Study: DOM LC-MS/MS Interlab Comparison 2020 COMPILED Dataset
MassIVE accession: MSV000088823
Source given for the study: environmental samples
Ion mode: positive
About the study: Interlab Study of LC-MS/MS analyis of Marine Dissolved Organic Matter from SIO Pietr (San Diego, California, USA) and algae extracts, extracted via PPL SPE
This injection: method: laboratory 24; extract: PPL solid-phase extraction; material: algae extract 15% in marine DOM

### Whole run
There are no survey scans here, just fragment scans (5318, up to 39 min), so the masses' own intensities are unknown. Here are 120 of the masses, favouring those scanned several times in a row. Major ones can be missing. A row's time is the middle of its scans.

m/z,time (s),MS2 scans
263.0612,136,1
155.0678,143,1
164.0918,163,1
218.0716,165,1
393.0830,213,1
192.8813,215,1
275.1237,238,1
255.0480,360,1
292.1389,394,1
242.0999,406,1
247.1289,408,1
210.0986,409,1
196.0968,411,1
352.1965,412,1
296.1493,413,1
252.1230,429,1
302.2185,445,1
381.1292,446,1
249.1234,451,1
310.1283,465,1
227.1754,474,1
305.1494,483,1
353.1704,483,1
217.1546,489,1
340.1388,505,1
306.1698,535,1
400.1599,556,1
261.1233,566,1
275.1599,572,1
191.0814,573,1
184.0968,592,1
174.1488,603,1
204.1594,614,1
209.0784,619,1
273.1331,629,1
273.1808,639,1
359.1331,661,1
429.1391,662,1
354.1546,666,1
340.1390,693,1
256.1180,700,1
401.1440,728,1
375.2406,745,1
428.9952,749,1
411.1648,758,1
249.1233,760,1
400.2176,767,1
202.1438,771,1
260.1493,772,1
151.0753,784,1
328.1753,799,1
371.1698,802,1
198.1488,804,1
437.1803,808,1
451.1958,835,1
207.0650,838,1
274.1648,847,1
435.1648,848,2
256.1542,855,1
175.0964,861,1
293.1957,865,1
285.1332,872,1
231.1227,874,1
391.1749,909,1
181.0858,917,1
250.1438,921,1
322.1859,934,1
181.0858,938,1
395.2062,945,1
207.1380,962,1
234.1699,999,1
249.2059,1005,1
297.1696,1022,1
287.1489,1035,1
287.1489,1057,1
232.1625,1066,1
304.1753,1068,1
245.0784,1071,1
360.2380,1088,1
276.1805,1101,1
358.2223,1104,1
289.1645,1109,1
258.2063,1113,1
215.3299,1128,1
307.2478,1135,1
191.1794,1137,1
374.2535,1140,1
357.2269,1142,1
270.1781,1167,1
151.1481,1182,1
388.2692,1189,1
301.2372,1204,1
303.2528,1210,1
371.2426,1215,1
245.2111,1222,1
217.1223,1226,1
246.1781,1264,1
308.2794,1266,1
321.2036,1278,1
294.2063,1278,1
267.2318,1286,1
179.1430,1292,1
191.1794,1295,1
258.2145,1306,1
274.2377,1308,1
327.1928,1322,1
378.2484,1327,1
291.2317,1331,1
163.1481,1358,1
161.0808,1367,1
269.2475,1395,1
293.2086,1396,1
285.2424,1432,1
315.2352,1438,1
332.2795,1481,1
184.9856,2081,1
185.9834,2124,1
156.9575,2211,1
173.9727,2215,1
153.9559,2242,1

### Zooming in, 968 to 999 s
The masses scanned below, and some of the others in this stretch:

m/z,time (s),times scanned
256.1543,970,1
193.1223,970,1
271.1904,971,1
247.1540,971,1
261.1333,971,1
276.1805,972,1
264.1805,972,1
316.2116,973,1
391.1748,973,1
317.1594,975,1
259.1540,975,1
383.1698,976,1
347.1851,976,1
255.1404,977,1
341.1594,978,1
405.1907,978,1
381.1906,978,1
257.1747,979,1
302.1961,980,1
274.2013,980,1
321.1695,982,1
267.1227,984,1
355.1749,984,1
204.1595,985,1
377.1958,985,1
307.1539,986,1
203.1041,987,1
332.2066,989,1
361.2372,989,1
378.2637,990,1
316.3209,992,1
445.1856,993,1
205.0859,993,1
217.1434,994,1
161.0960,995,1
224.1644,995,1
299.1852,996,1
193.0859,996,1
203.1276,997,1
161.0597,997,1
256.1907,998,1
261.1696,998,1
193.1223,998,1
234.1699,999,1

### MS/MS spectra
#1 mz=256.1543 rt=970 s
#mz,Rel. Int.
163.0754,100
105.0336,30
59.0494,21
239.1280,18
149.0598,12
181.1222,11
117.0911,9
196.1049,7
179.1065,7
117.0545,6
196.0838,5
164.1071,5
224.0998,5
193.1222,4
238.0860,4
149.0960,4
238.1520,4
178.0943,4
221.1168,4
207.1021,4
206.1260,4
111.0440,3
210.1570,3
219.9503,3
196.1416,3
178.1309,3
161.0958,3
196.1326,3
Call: The ion is C13H22NO4+. Likely class: Benzene and substituted derivatives.
Peak assignments:
- 59.0494: C3H7O+ (C10H15NO3 lost)
- 105.0336: C7H5O+
- 117.0545: C5H9O3+ (C8H13NO lost)
- 117.0911: C6H13O2+ (C7H9NO2 lost)
- 149.0960: C10H13O+ (C3H9NO3 lost)
- 163.0754: C10H11O2+
- 164.1071: C10H14NO+ (C3H8O3 lost)
- 179.1065: C11H15O2+ (C2H7NO2 lost)
- 181.1222: C11H17O2+ (C2H5NO2 lost)
- 193.1222: C12H17O2+ (CH5NO2 lost)
- 239.1280: C13H19O4+ (NH3 lost)

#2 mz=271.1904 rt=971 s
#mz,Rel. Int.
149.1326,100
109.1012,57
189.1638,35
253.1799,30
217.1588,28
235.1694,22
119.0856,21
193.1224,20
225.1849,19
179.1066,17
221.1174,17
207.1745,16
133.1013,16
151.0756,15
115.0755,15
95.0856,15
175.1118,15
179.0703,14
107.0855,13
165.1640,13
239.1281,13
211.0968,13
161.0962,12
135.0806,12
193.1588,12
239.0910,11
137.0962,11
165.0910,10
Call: Ion C15H27O4+, likely [M+H]+ of C15H26O4; structure open.
Peak assignments:
- 95.0856: C7H11+ (C8H16O4 lost)
- 107.0855: C8H11+ (C7H16O4 lost)
- 109.1012: C8H13+ (C7H14O4 lost)
- 115.0755: C6H11O2+ (C9H16O2 lost)
- 119.0856: C9H11+
- 133.1013: C10H13+
- 135.0806: C9H11O+
- 137.0962: C9H13O+ (C6H14O3 lost)
- 149.1326: C11H17+ (C4H10O4 lost)
- 165.1640: C12H21+ (C3H6O4 lost)
- 175.1118: C12H15O+
- 189.1638: C14H21+
- 193.1224: C12H17O2+
- 193.1588: C13H21O+ (C2H6O3 lost)
- 207.1745: C14H23O+ (CH2O2 + H2O lost)
- 217.1588: C15H21O+ (3 H2O lost)
- 225.1849: C14H25O2+ (CH2O2 lost)
- 235.1694: C15H23O2+ (2 H2O lost)
- 253.1799: C15H25O3+ (H2O lost)

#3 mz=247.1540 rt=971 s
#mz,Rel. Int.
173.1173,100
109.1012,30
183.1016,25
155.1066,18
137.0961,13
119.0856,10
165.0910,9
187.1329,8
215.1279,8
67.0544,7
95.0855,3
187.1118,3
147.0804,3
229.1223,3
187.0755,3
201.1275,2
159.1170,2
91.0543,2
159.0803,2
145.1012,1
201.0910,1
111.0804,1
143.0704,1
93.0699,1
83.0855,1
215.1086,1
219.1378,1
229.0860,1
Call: Tentatively dimethyl 2-hydroxydecanedioate, COC(=O)CCCCCCCC(O)C(=O)OC or a related isomer (C12H22O5, [M+H]+).
Peak assignments:
- 67.0544: C5H7+ (C7H16O5 lost)
- 109.1012: C8H13+ (C4H10O5 lost)
- 119.0856: C9H11+
- 137.0961: C9H13O+
- 155.1066: C9H15O2+ (C3H8O3 lost)
- 165.0910: C10H13O2+
- 173.1173: C9H17O3+ (C3H6O2 lost)
- 183.1016: C10H15O3+
- 187.1329: C10H19O3+ (C2H4O2 lost)
- 215.1279: C11H19O4+ (CH4O lost)
Ranked candidates for C12H22O5 [M+H]+:
- 35% dimethyl 2-hydroxydecanedioate, COC(=O)CCCCCCCC(O)C(=O)OC
- 65% none of these

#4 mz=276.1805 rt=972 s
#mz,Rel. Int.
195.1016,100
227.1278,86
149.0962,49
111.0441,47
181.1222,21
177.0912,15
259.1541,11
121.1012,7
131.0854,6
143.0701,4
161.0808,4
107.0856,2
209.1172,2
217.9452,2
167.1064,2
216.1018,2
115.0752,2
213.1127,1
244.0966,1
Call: The ion is C13H26NO5+. Likely class: Fatty Acyls.
Peak assignments:
- 111.0441: C6H7O2+
- 121.1012: C9H13+
- 131.0854: C10H11+
- 143.0701: C7H11O3+ (C6H15NO2 lost)
- 149.0962: C10H13O+
- 177.0912: C11H13O2+
- 181.1222: C11H17O2+
- 195.1016: C11H15O3+
- 227.1278: C12H19O4+
- 259.1541: C13H23O5+ (NH3 lost)

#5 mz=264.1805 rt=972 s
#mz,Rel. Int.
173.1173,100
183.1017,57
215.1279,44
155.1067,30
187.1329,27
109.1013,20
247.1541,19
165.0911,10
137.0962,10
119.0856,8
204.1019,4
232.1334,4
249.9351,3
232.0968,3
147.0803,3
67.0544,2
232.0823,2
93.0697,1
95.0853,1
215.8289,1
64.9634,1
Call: Comes out with scan 3, and together they fit one molecule, C12H22O5, as [M+H]+ there and [M+NH4]+ here. The ion is then C12H26NO5+.
Peak assignments:
- 109.1013: C8H13+
- 119.0856: C9H11+
- 137.0962: C9H13O+
- 155.1067: C9H15O2+
- 165.0911: C10H13O2+
- 173.1173: C9H17O3+ (C3H9NO2 lost)
- 183.1017: C10H15O3+
- 187.1329: C10H19O3+ (C2H7NO2 lost)
- 215.1279: C11H19O4+
- 247.1541: C12H23O5+ (NH3 lost)
Ranked candidates for C12H22O5 [M+NH4]+:
- 45% dimethyl 2-hydroxydecanedioate, COC(=O)CCCCCCCC(O)C(=O)OC
- 4% dimethyl 2-methoxynonanedioate, COC(=O)CCCCCCC(OC)C(=O)OC
- 51% none of these

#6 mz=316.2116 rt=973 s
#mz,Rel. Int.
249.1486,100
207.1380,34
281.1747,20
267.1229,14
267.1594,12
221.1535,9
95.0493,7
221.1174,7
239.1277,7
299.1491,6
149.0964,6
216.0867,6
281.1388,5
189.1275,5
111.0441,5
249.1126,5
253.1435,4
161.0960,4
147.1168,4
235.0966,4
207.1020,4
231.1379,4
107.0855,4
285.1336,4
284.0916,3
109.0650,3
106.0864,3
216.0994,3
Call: Ion C16H30NO5+, likely [M+NH4]+ of C16H26O5; structure open.
Peak assignments:
- 95.0493: C6H7O+
- 111.0441: C6H7O2+
- 147.1168: C11H15+
- 149.0964: C10H13O+
- 161.0960: C11H13O+
- 189.1275: C13H17O+
- 207.1380: C13H19O2+
- 216.0867: C9H14NO5+ (C7H16 lost)
- 221.1174: C13H17O3+
- 221.1535: C14H21O2+
- 231.1379: C15H19O2+
- 239.1277: C13H19O4+
- 249.1486: C15H21O3+
- 253.1435: C14H21O4+
- 267.1594: C15H23O4+
- 281.1747: C16H25O4+ (H2O + NH3 lost)

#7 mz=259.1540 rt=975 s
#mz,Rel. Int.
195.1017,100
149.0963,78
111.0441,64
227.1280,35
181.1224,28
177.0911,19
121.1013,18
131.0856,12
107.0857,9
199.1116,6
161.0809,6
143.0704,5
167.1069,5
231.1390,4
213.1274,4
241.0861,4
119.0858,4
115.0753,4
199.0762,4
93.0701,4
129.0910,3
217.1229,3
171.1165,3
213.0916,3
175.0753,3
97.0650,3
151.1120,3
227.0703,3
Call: Ion C13H23O5+, likely [M+H]+ of C13H22O5; structure open. Likely class: Fatty Acyls.
Peak assignments:
- 107.0857: C8H11+ (C5H12O5 lost)
- 111.0441: C6H7O2+ (C7H16O3 lost)
- 121.1013: C9H13+ (C4H10O5 lost)
- 131.0856: C10H11+
- 143.0704: C7H11O3+ (C6H12O2 lost)
- 149.0963: C10H13O+
- 161.0809: C7H13O4+ (C6H10O lost)
- 167.1069: C10H15O2+ (C3H8O3 lost)
- 177.0911: C11H13O2+
- 181.1224: C11H17O2+ (C2H6O3 lost)
- 195.1017: C11H15O3+
- 227.1280: C12H19O4+ (CH4O lost)
Ranked candidates for C13H22O5 [M+H]+:
- 13% dimethyl 6-oxoundecanedioate, COC(=O)CCCCC(=O)CCCCC(=O)OC
- 87% none of these

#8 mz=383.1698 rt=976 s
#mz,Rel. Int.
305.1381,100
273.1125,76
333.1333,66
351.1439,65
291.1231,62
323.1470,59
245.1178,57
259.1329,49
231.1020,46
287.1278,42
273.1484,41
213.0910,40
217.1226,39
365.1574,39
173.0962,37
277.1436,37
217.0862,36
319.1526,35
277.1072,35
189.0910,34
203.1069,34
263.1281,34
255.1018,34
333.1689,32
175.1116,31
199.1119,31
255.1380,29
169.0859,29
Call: Ion C19H27O8+, likely [M+H]+ of C19H26O8; structure open.
Peak assignments:
- 169.0859: C9H13O3+
- 173.0962: C12H13O+
- 175.1116: C12H15O+
- 189.0910: C12H13O2+ (C7H14O6 lost)
- 199.1119: C14H15O+ (C5H12O7 lost)
- 203.1069: C13H15O2+ (C6H12O6 lost)
- 217.0862: C13H13O3+ (C6H14O5 lost)
- 217.1226: C14H17O2+ (C5H10O6 lost)
- 231.1020: C14H15O3+ (C5H12O5 lost)
- 245.1178: C15H17O3+ (C4H10O5 lost)
- 255.1018: C16H15O3+
- 255.1380: C17H19O2+
- 259.1329: C16H19O3+ (C3H8O5 lost)
- 263.1281: C15H19O4+ (C4H8O4 lost)
- 273.1125: C16H17O4+
- 273.1484: C17H21O3+ (C2H6O5 lost)
- 277.1072: C15H17O5+ (C4H10O3 lost)
- 277.1436: C16H21O4+ (C3H6O4 lost)
- 287.1278: C17H19O4+
- 291.1231: C16H19O5+ (C3H8O3 lost)
- 305.1381: C17H21O5+ (C2H6O3 lost)
- 333.1333: C18H21O6+
- 351.1439: C18H23O7+ (CH4O lost)

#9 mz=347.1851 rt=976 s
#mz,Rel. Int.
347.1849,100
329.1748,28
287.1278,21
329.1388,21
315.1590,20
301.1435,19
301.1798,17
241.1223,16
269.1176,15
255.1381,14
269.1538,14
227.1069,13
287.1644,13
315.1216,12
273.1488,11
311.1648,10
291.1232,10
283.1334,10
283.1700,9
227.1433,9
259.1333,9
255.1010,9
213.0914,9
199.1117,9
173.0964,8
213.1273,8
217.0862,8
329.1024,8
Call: The ion is C20H27O5+.
Peak assignments:
- 173.0964: C12H13O+ (C8H14O4 lost)
- 199.1117: C14H15O+ (C6H12O4 lost)
- 213.0914: C14H13O2+ (C6H14O3 lost)
- 213.1273: C15H17O+ (C5H10O4 lost)
- 217.0862: C13H13O3+ (C7H14O2 lost)
- 227.1069: C15H15O2+ (C5H12O3 lost)
- 227.1433: C16H19O+ (C4H8O4 lost)
- 241.1223: C16H17O2+ (C4H10O3 lost)
- 255.1381: C17H19O2+ (C3H8O3 lost)
- 259.1333: C16H19O3+ (C4H8O2 lost)
- 269.1176: C17H17O3+
- 269.1538: C18H21O2+ (C2H6O3 lost)
- 273.1488: C17H21O3+ (C3H6O2 lost)
- 283.1334: C18H19O3+
- 283.1700: C19H23O2+ (CH2O2 + H2O lost)
- 287.1278: C17H19O4+ (C3H8O lost)
- 287.1644: C18H23O3+ (C2H4O2 lost)
- 291.1232: C16H19O5+ (C4H8 lost)
- 301.1435: C18H21O4+ (C2H6O lost)
- 301.1798: C19H25O3+ (CH2O2 lost)
- 311.1648: C20H23O3+ (2 H2O lost)
- 315.1590: C19H23O4+ (CH4O lost)
- 329.1748: C20H25O4+ (H2O lost)
- 347.1849: C20H27O5+ precursor

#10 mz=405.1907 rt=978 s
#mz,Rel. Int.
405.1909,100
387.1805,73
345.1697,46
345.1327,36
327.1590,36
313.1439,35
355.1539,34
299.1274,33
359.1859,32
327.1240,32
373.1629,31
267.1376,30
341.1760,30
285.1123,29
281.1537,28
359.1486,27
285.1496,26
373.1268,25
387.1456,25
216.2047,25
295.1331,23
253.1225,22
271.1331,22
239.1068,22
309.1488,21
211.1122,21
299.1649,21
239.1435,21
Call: Ion C22H29O7+, likely [M+H]+ of C22H28O7; structure open.
Peak assignments:
- 211.1122: C15H15O+ (C7H14O6 lost)
- 239.1068: C16H15O2+ (C6H14O5 lost)
- 239.1435: C17H19O+ (C5H10O6 lost)
- 253.1225: C17H17O2+ (C5H12O5 lost)
- 267.1376: C18H19O2+ (C4H10O5 lost)
- 271.1331: C17H19O3+ (C5H10O4 lost)
- 281.1537: C19H21O2+ (C3H8O5 lost)
- 285.1123: C17H17O4+ (C5H12O3 lost)
- 285.1496: C18H21O3+ (C4H8O4 lost)
- 295.1331: C19H19O3+
- 299.1274: C18H19O4+ (C4H10O3 lost)
- 299.1649: C19H23O3+ (C3H6O4 lost)
- 309.1488: C20H21O3+
- 313.1439: C19H21O4+ (C3H8O3 lost)
- 327.1590: C20H23O4+ (C2H6O3 lost)
- 345.1327: C19H21O6+ (C3H8O lost)
- 345.1697: C20H25O5+ (C2H4O2 lost)
- 355.1539: C21H23O5+
- 359.1486: C20H23O6+ (C2H6O lost)
- 359.1859: C21H27O5+ (CH2O2 lost)
- 387.1805: C22H27O6+ (H2O lost)
- 405.1909: C22H29O7+ precursor

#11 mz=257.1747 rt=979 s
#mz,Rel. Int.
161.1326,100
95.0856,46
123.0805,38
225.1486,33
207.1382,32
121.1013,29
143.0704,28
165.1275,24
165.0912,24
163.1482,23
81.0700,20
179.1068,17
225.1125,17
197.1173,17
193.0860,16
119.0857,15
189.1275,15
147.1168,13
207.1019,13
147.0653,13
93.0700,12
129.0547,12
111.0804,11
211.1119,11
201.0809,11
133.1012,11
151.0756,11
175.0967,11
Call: Ion C14H25O4+, likely [M+H]+ of C14H24O4; structure open.
Peak assignments:
- 81.0700: C6H9+ (C8H16O4 lost)
- 93.0700: C7H9+ (C7H16O4 lost)
- 95.0856: C7H11+ (C7H14O4 lost)
- 111.0804: C7H11O+ (C7H14O3 lost)
- 119.0857: C9H11+
- 121.1013: C9H13+ (C5H12O4 lost)
- 123.0805: C8H11O+ (C6H14O3 lost)
- 129.0547: C6H9O3+ (C8H16O lost)
- 133.1012: C10H13+
- 143.0704: C7H11O3+ (C7H14O lost)
- 147.0653: C6H11O4+ (C8H14 lost)
- 147.1168: C11H15+
- 161.1326: C12H17+
- 163.1482: C12H19+ (C2H6O4 lost)
- 165.1275: C11H17O+ (C3H8O3 lost)
- 175.0967: C8H15O4+ (C6H10 lost)
- 179.1068: C11H15O2+
- 189.1275: C13H17O+
- 197.1173: C11H17O3+ (C3H8O lost)
- 207.1382: C13H19O2+
- 225.1486: C13H21O3+ (CH4O lost)

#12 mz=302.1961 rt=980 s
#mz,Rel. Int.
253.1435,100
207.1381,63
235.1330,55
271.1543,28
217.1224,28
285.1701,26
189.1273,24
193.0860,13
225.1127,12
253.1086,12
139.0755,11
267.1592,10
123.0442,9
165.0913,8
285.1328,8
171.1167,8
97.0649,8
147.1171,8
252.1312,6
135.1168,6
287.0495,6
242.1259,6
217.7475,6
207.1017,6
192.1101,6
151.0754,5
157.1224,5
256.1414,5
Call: The ion is C15H28NO5+.
Peak assignments:
- 97.0649: C6H9O+
- 123.0442: C7H7O2+
- 135.1168: C10H15+ (C5H13NO5 lost)
- 139.0755: C8H11O2+ (C7H17NO3 lost)
- 147.1171: C11H15+
- 151.0754: C9H11O2+
- 157.1224: C9H17O2+ (C6H11NO3 lost)
- 165.0913: C10H13O2+
- 171.1167: C13H15+
- 189.1273: C13H17O+
- 207.1017: C12H15O3+
- 207.1381: C13H19O2+
- 217.1224: C14H17O2+
- 225.1127: C12H17O4+
- 235.1330: C14H19O3+
- 253.1435: C14H21O4+
- 267.1592: C15H23O4+ (H2O + NH3 lost)
- 271.1543: C14H23O5+ (CH5N lost)
- 285.1701: C15H25O5+ (NH3 lost)

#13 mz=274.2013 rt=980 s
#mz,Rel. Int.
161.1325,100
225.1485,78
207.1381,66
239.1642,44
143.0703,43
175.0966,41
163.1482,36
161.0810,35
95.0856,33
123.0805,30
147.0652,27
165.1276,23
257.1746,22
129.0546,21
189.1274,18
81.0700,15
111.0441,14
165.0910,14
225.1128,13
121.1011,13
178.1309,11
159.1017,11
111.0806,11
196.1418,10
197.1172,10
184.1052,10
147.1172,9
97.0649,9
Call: The ion is C14H28NO4+.
Peak assignments:
- 81.0700: C6H9+ (C8H19NO4 lost)
- 95.0856: C7H11+ (C7H17NO4 lost)
- 97.0649: C6H9O+ (C8H19NO3 lost)
- 111.0441: C6H7O2+
- 111.0806: C7H11O+ (C7H17NO3 lost)
- 121.1011: C9H13+
- 123.0805: C8H11O+
- 129.0546: C6H9O3+ (C8H19NO lost)
- 143.0703: C7H11O3+ (C7H17NO lost)
- 147.0652: C6H11O4+ (C8H17N lost)
- 147.1172: C11H15+
- 159.1017: C8H15O3+ (C6H13NO lost)
- 161.0810: C7H13O4+ (C7H15N lost)
- 161.1325: C12H17+
- 163.1482: C12H19+
- 165.1276: C11H17O+
- 175.0966: C8H15O4+ (C6H13N lost)
- 189.1274: C13H17O+
- 197.1172: C11H17O3+
- 207.1381: C13H19O2+
- 225.1485: C13H21O3+
- 239.1642: C14H23O3+ (H2O + NH3 lost)
- 257.1746: C14H25O4+ (NH3 lost)

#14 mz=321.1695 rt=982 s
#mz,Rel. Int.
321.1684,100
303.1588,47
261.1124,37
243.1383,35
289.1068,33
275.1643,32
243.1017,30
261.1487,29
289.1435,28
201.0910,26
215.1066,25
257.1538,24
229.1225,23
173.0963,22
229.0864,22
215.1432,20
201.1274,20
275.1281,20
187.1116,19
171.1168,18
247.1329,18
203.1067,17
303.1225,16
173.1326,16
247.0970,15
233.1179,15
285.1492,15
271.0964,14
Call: Best ion formula, uncertain: C18H25O5+.
Peak assignments:
- 171.1168: C13H15+ (C5H10O5 lost)
- 173.0963: C12H13O+ (C6H12O4 lost)
- 173.1326: C13H17+ (C5H8O5 lost)
- 187.1116: C13H15O+ (C5H10O4 lost)
- 201.0910: C13H13O2+ (C5H12O3 lost)
- 201.1274: C14H17O+ (C4H8O4 lost)
- 203.1067: C13H15O2+ (C5H10O3 lost)
- 215.1066: C14H15O2+ (C4H10O3 lost)
- 215.1432: C15H19O+ (C3H6O4 lost)
- 229.1225: C15H17O2+ (C3H8O3 lost)
- 233.1179: C14H17O3+ (C4H8O2 lost)
- 243.1017: C15H15O3+
- 243.1383: C16H19O2+ (C2H6O3 lost)
- 247.0970: C14H15O4+ (C4H10O lost)
- 247.1329: C15H19O3+ (C3H6O2 lost)
- 257.1538: C17H21O2+ (CH2O2 + H2O lost)
- 261.1124: C15H17O4+ (C3H8O lost)
- 261.1487: C16H21O3+ (C2H4O2 lost)
- 275.1281: C16H19O4+ (C2H6O lost)
- 275.1643: C17H23O3+ (CH2O2 lost)
- 285.1492: C18H21O3+ (2 H2O lost)
- 289.1435: C17H21O4+ (CH4O lost)
- 303.1588: C18H23O4+ (H2O lost)
- 321.1684: C18H25O5+ precursor

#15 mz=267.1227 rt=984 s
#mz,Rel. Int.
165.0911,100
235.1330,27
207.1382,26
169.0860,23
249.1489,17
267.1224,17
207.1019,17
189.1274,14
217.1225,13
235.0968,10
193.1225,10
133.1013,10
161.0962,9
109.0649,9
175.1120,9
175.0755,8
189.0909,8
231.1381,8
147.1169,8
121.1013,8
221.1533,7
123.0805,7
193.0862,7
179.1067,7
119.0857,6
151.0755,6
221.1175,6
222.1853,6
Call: The ion is C14H19O5+.
Peak assignments:
- 109.0649: C7H9O+ (C7H10O4 lost)
- 119.0857: C9H11+ (C5H8O5 lost)
- 121.1013: C9H13+ (C5H6O5 lost)
- 123.0805: C8H11O+ (C6H8O4 lost)
- 133.1013: C10H13+ (C4H6O5 lost)
- 147.1169: C11H15+ (C3H4O5 lost)
- 151.0755: C9H11O2+ (C5H8O3 lost)
- 161.0962: C11H13O+ (C3H6O4 lost)
- 165.0911: C10H13O2+ (C4H6O3 lost)
- 169.0860: C9H13O3+ (C5H6O2 lost)
- 175.0755: C11H11O2+ (C3H8O3 lost)
- 175.1120: C12H15O+ (C2H4O4 lost)
- 179.1067: C11H15O2+ (C3H4O3 lost)
- 189.0909: C12H13O2+ (C2H6O3 lost)
- 189.1274: C13H17O+ (CH2O4 lost)
- 193.0862: C11H13O3+ (C3H6O2 lost)
- 193.1225: C12H17O2+ (C2H2O3 lost)
- 207.1019: C12H15O3+ (C2H4O2 lost)
- 221.1175: C13H17O3+ (CH2O2 lost)
- 235.0968: C13H15O4+ (CH4O lost)
- 267.1224: C14H19O5+ precursor

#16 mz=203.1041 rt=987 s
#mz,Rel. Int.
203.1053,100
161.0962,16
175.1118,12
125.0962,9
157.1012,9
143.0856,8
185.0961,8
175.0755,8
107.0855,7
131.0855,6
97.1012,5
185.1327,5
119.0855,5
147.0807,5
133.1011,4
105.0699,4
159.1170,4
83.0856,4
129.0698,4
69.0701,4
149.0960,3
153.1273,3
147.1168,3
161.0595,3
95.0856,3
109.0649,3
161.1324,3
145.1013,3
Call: The ion is C11H16NaO2+. This ion alone may not settle the call.
Peak assignments:
- 69.0701: C5H9+ (C6H7NaO2 lost)
- 83.0856: C6H11+ (C5H5NaO2 lost)
- 95.0856: C7H11+ (C4H5NaO2 lost)
- 97.1012: C7H13+ (C4H3NaO2 lost)
- 105.0699: C8H9+ (C3H7NaO2 lost)
- 107.0855: C8H11+ (C3H5NaO2 lost)
- 109.0649: C7H9O+ (C4H7NaO lost)
- 119.0855: C9H11+ (C2H5NaO2 lost)
- 125.0962: C8H13O+ (C3H3NaO lost)
- 129.0698: C10H9+
- 131.0855: C10H11+
- 133.1011: C10H13+ (CH3NaO2 lost)
- 143.0856: C11H11+
- 145.1013: C11H13+
- 147.0807: C10H11O+
- 149.0960: C10H13O+ (CH3NaO lost)
- 161.0962: C11H13O+
- 203.1053: C11H16NaO2+ precursor

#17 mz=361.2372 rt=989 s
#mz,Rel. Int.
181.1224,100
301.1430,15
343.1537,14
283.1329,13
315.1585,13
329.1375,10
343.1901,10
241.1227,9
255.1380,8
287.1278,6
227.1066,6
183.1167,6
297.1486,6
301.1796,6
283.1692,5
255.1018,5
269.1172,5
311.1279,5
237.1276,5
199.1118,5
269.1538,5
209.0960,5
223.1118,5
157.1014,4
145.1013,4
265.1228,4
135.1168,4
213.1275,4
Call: The ion is C22H33O4+.
Peak assignments:
- 135.1168: C10H15+
- 145.1013: C11H13+
- 157.1014: C12H13+
- 181.1224: C11H17O2+ (C11H16O2 lost)
- 183.1167: C14H15+ (C8H18O4 lost)
- 199.1118: C14H15O+ (C8H18O3 lost)
- 213.1275: C15H17O+ (C7H16O3 lost)
- 283.1692: C19H23O2+
- 301.1796: C19H25O3+ (C3H8O lost)

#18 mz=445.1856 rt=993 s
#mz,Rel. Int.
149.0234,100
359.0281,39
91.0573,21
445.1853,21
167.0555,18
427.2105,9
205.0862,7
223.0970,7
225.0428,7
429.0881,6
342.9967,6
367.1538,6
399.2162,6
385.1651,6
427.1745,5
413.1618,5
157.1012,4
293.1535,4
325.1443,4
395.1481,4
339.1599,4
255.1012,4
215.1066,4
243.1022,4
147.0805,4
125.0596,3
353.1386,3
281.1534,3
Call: The ion is C24H29O8+.
Peak assignments:
- 149.0234: C8H5O3+
- 157.1012: C12H13+
- 167.0555: C5H11O6+
- 205.0862: C12H13O3+
- 223.0970: C12H15O4+
- 293.1535: C20H21O2+ (C4H8O6 lost)
- 325.1443: C20H21O4+ (C4H8O4 lost)
- 367.1538: C22H23O5+ (C2H6O3 lost)
- 385.1651: C22H25O6+ (C2H4O2 lost)
- 427.1745: C24H27O7+ (H2O lost)
- 445.1853: C24H29O8+ precursor
Ranked candidates for C12H14O4 [2M+H]+:
- 8% Monobutyl phthalate, CCCCOC(=O)c1ccccc1C(=O)O
- 3% Diethyl phthalate, CCOC(=O)c1ccccc1C(=O)OCC
- 89% none of these

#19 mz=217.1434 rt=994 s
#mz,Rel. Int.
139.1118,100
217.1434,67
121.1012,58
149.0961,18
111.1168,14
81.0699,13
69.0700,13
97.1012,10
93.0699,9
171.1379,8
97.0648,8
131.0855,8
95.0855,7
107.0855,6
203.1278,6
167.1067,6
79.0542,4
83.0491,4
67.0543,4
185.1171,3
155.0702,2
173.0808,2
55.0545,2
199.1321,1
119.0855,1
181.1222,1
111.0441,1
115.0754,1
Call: Level 2: 10-Methoxy-10-oxodecanoic acid | C11H20O4 | [M+H]+ | OC(=O)CCCCCCCCC(=O)OC In shorthand, FA 10:1;O2 methyl ester. (Organic acids and derivatives > Hydroxy acids and derivatives).
Peak assignments:
- 55.0545: C4H7+ (C7H14O4 lost)
- 67.0543: C5H7+ (C6H14O4 lost)
- 69.0700: C5H9+ (C6H12O4 lost)
- 79.0542: C6H7+
- 81.0699: C6H9+ (C5H12O4 lost)
- 83.0491: C5H7O+ (C6H14O3 lost)
- 93.0699: C7H9+
- 95.0855: C7H11+ (C4H10O4 lost)
- 97.0648: C6H9O+ (C5H12O3 lost)
- 97.1012: C7H13+ (C4H8O4 lost)
- 107.0855: C8H11+
- 111.1168: C8H15+ (C3H6O4 lost)
- 115.0754: C6H11O2+ (C5H10O2 lost)
- 119.0855: C9H11+
- 121.1012: C9H13+
- 131.0855: C10H11+
- 139.1118: C9H15O+ (C2H6O3 lost)
- 149.0961: C10H13O+
- 167.1067: C10H15O2+
- 171.1379: C10H19O2+ (CH2O2 lost)
- 185.1171: C10H17O3+ (CH4O lost)
- 203.1278: C10H19O4+ (CH2 lost)
- 217.1434: C11H21O4+ precursor

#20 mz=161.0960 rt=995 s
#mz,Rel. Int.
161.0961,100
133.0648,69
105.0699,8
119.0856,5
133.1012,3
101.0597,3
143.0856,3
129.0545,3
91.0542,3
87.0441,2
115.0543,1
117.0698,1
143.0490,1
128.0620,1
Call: The ion is C11H13O+. May be an in-source fragment.
Peak assignments:
- 105.0699: C8H9+ (C3H4O lost)
- 119.0856: C9H11+ (C2H2O lost)
- 133.0648: C9H9O+ (C2H4 lost)
- 133.1012: C10H13+ (CO lost)
- 143.0856: C11H11+ (H2O lost)
- 161.0961: C11H13O+ precursor

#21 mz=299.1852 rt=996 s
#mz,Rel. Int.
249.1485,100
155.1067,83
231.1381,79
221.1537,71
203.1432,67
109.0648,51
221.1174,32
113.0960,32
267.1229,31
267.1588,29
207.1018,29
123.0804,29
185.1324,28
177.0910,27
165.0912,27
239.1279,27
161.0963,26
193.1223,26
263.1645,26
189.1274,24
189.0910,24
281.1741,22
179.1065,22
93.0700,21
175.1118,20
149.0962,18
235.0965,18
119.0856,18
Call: The ion is C16H27O5+.
Peak assignments:
- 93.0700: C7H9+
- 109.0648: C7H9O+ (C9H18O4 lost)
- 113.0960: C7H13O+ (C9H14O4 lost)
- 119.0856: C9H11+ (C7H16O5 lost)
- 123.0804: C8H11O+ (C8H16O4 lost)
- 149.0962: C10H13O+ (C6H14O4 lost)
- 155.1067: C9H15O2+ (C7H12O3 lost)
- 161.0963: C11H13O+
- 165.0912: C10H13O2+ (C6H14O3 lost)
- 179.1065: C11H15O2+ (C5H12O3 lost)
- 185.1324: C14H17+
- 189.1274: C13H17O+
- 193.1223: C12H17O2+ (C4H10O3 lost)
- 203.1432: C14H19O+
- 221.1174: C13H17O3+
- 221.1537: C14H21O2+ (C2H6O3 lost)
- 231.1381: C15H19O2+
- 239.1279: C13H19O4+ (C3H8O lost)
- 249.1485: C15H21O3+
- 263.1645: C16H23O3+ (2 H2O lost)
- 267.1588: C15H23O4+ (CH4O lost)
- 281.1741: C16H25O4+ (H2O lost)

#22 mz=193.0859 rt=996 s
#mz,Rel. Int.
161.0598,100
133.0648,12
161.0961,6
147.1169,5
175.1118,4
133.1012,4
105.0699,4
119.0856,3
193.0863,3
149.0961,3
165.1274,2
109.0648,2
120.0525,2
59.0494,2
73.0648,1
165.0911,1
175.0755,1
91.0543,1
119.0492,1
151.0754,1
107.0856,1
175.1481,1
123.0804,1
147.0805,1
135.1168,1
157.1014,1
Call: The ion is C11H13O3+.
Peak assignments:
- 133.0648: C9H9O+ (C2H4O2 lost)
- 161.0598: C10H9O2+ (CH4O lost)
- 193.0863: C11H13O3+ precursor

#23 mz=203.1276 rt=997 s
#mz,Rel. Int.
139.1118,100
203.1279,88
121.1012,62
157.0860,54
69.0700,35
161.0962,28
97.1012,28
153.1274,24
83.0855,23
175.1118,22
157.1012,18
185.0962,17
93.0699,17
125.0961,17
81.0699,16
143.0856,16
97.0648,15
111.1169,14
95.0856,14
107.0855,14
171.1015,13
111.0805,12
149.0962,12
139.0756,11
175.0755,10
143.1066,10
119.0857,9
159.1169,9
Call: Ion C10H19O4+, likely [M+H]+ of C10H18O4; structure open.
Peak assignments:
- 69.0700: C5H9+ (C5H10O4 lost)
- 81.0699: C6H9+ (C4H10O4 lost)
- 83.0855: C6H11+ (C4H8O4 lost)
- 93.0699: C7H9+
- 95.0856: C7H11+ (C3H8O4 lost)
- 97.0648: C6H9O+ (C4H10O3 lost)
- 97.1012: C7H13+ (C3H6O4 lost)
- 107.0855: C8H11+
- 111.0805: C7H11O+ (C3H8O3 lost)
- 111.1169: C8H15+ (C2H4O4 lost)
- 119.0857: C9H11+
- 121.1012: C9H13+
- 125.0961: C8H13O+ (C2H6O3 lost)
- 139.0756: C8H11O2+
- 139.1118: C9H15O+ (CH2O2 + H2O lost)
- 143.1066: C8H15O2+ (C2H4O2 lost)
- 149.0962: C10H13O+ (3 H2O lost)
- 157.0860: C8H13O3+ (C2H6O lost)
- 171.1015: C9H15O3+ (CH4O lost)
- 203.1279: C10H19O4+ precursor

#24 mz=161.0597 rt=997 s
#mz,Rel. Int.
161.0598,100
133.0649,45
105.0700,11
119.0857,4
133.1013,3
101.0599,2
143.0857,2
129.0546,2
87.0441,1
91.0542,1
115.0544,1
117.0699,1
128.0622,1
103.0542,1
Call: The ion is C10H9O2+.
Peak assignments:
- 105.0700: C8H9+ (C2O2 lost)
- 133.0649: C9H9O+ (CO lost)
- 161.0598: C10H9O2+ precursor

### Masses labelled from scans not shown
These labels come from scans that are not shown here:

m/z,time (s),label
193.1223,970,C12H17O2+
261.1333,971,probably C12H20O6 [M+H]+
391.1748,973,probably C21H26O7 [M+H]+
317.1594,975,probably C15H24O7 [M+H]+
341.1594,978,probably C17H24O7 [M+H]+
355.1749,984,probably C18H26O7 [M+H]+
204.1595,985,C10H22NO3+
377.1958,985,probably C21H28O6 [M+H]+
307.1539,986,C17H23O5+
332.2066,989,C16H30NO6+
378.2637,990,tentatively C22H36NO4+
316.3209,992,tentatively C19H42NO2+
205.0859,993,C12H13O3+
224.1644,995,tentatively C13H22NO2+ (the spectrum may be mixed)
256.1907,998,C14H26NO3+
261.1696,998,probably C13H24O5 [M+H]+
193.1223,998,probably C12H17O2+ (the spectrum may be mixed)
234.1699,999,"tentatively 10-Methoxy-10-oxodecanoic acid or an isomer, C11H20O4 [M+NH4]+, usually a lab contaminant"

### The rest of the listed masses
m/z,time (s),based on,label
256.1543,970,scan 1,C13H22NO4+
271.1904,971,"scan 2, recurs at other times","probably C15H26O4 [M+H]+ (perhaps background, or a peak's tail)"
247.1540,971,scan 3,"tentatively dimethyl 2-hydroxydecanedioate or an isomer, C12H22O5 [M+H]+"
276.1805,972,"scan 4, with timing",probably [M+NH4]+ of the molecule that gives 259.1540 (C13H22O5)
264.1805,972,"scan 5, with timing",probably [M+NH4]+ of the molecule that gives 247.1540 (tentatively dimethyl 2-hydroxydecanedioate or an isomer)
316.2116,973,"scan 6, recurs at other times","probably C16H26O5 [M+NH4]+ (perhaps background, or a peak's tail)"
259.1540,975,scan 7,probably C13H22O5 [M+H]+
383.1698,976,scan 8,probably C19H26O8 [M+H]+
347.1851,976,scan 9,C20H27O5+
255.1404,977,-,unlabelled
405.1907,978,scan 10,probably C22H28O7 [M+H]+
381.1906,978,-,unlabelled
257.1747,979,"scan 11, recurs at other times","probably C14H24O4 [M+H]+ (perhaps background, or a peak's tail)"
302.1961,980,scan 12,C15H28NO5+
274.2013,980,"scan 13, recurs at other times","C14H28NO4+ (perhaps background, or a peak's tail)"
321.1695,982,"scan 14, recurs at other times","tentatively C18H25O5+ (perhaps background, or a peak's tail)"
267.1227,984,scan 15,C14H19O5+
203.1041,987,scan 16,probably C11H16NaO2+
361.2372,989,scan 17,C22H33O4+
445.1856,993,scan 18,C24H29O8+
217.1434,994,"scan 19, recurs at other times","putatively 10-Methoxy-10-oxodecanoic acid, C11H20O4 [M+H]+, usually a lab contaminant (perhaps background, or a peak's tail)"
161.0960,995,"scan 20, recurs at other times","C11H13O+ (perhaps background, or a peak's tail)"
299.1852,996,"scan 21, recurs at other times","C16H27O5+ (perhaps background, or a peak's tail)"
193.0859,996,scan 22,C11H13O3+
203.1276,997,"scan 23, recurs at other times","probably C10H18O4 [M+H]+ (perhaps background, or a peak's tail)"
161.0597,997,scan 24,C10H9O2+

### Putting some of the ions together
- At 971 s, 2 masses probably come from one molecule, tentatively dimethyl 2-hydroxydecanedioate or an isomer (C12H22O5): 247.1540 [M+H]+ and 264.1805 [M+NH4]+.
- At 975 s, 2 masses probably come from one molecule, C13H22O5: 259.1540 [M+H]+ and 276.1805 [M+NH4]+.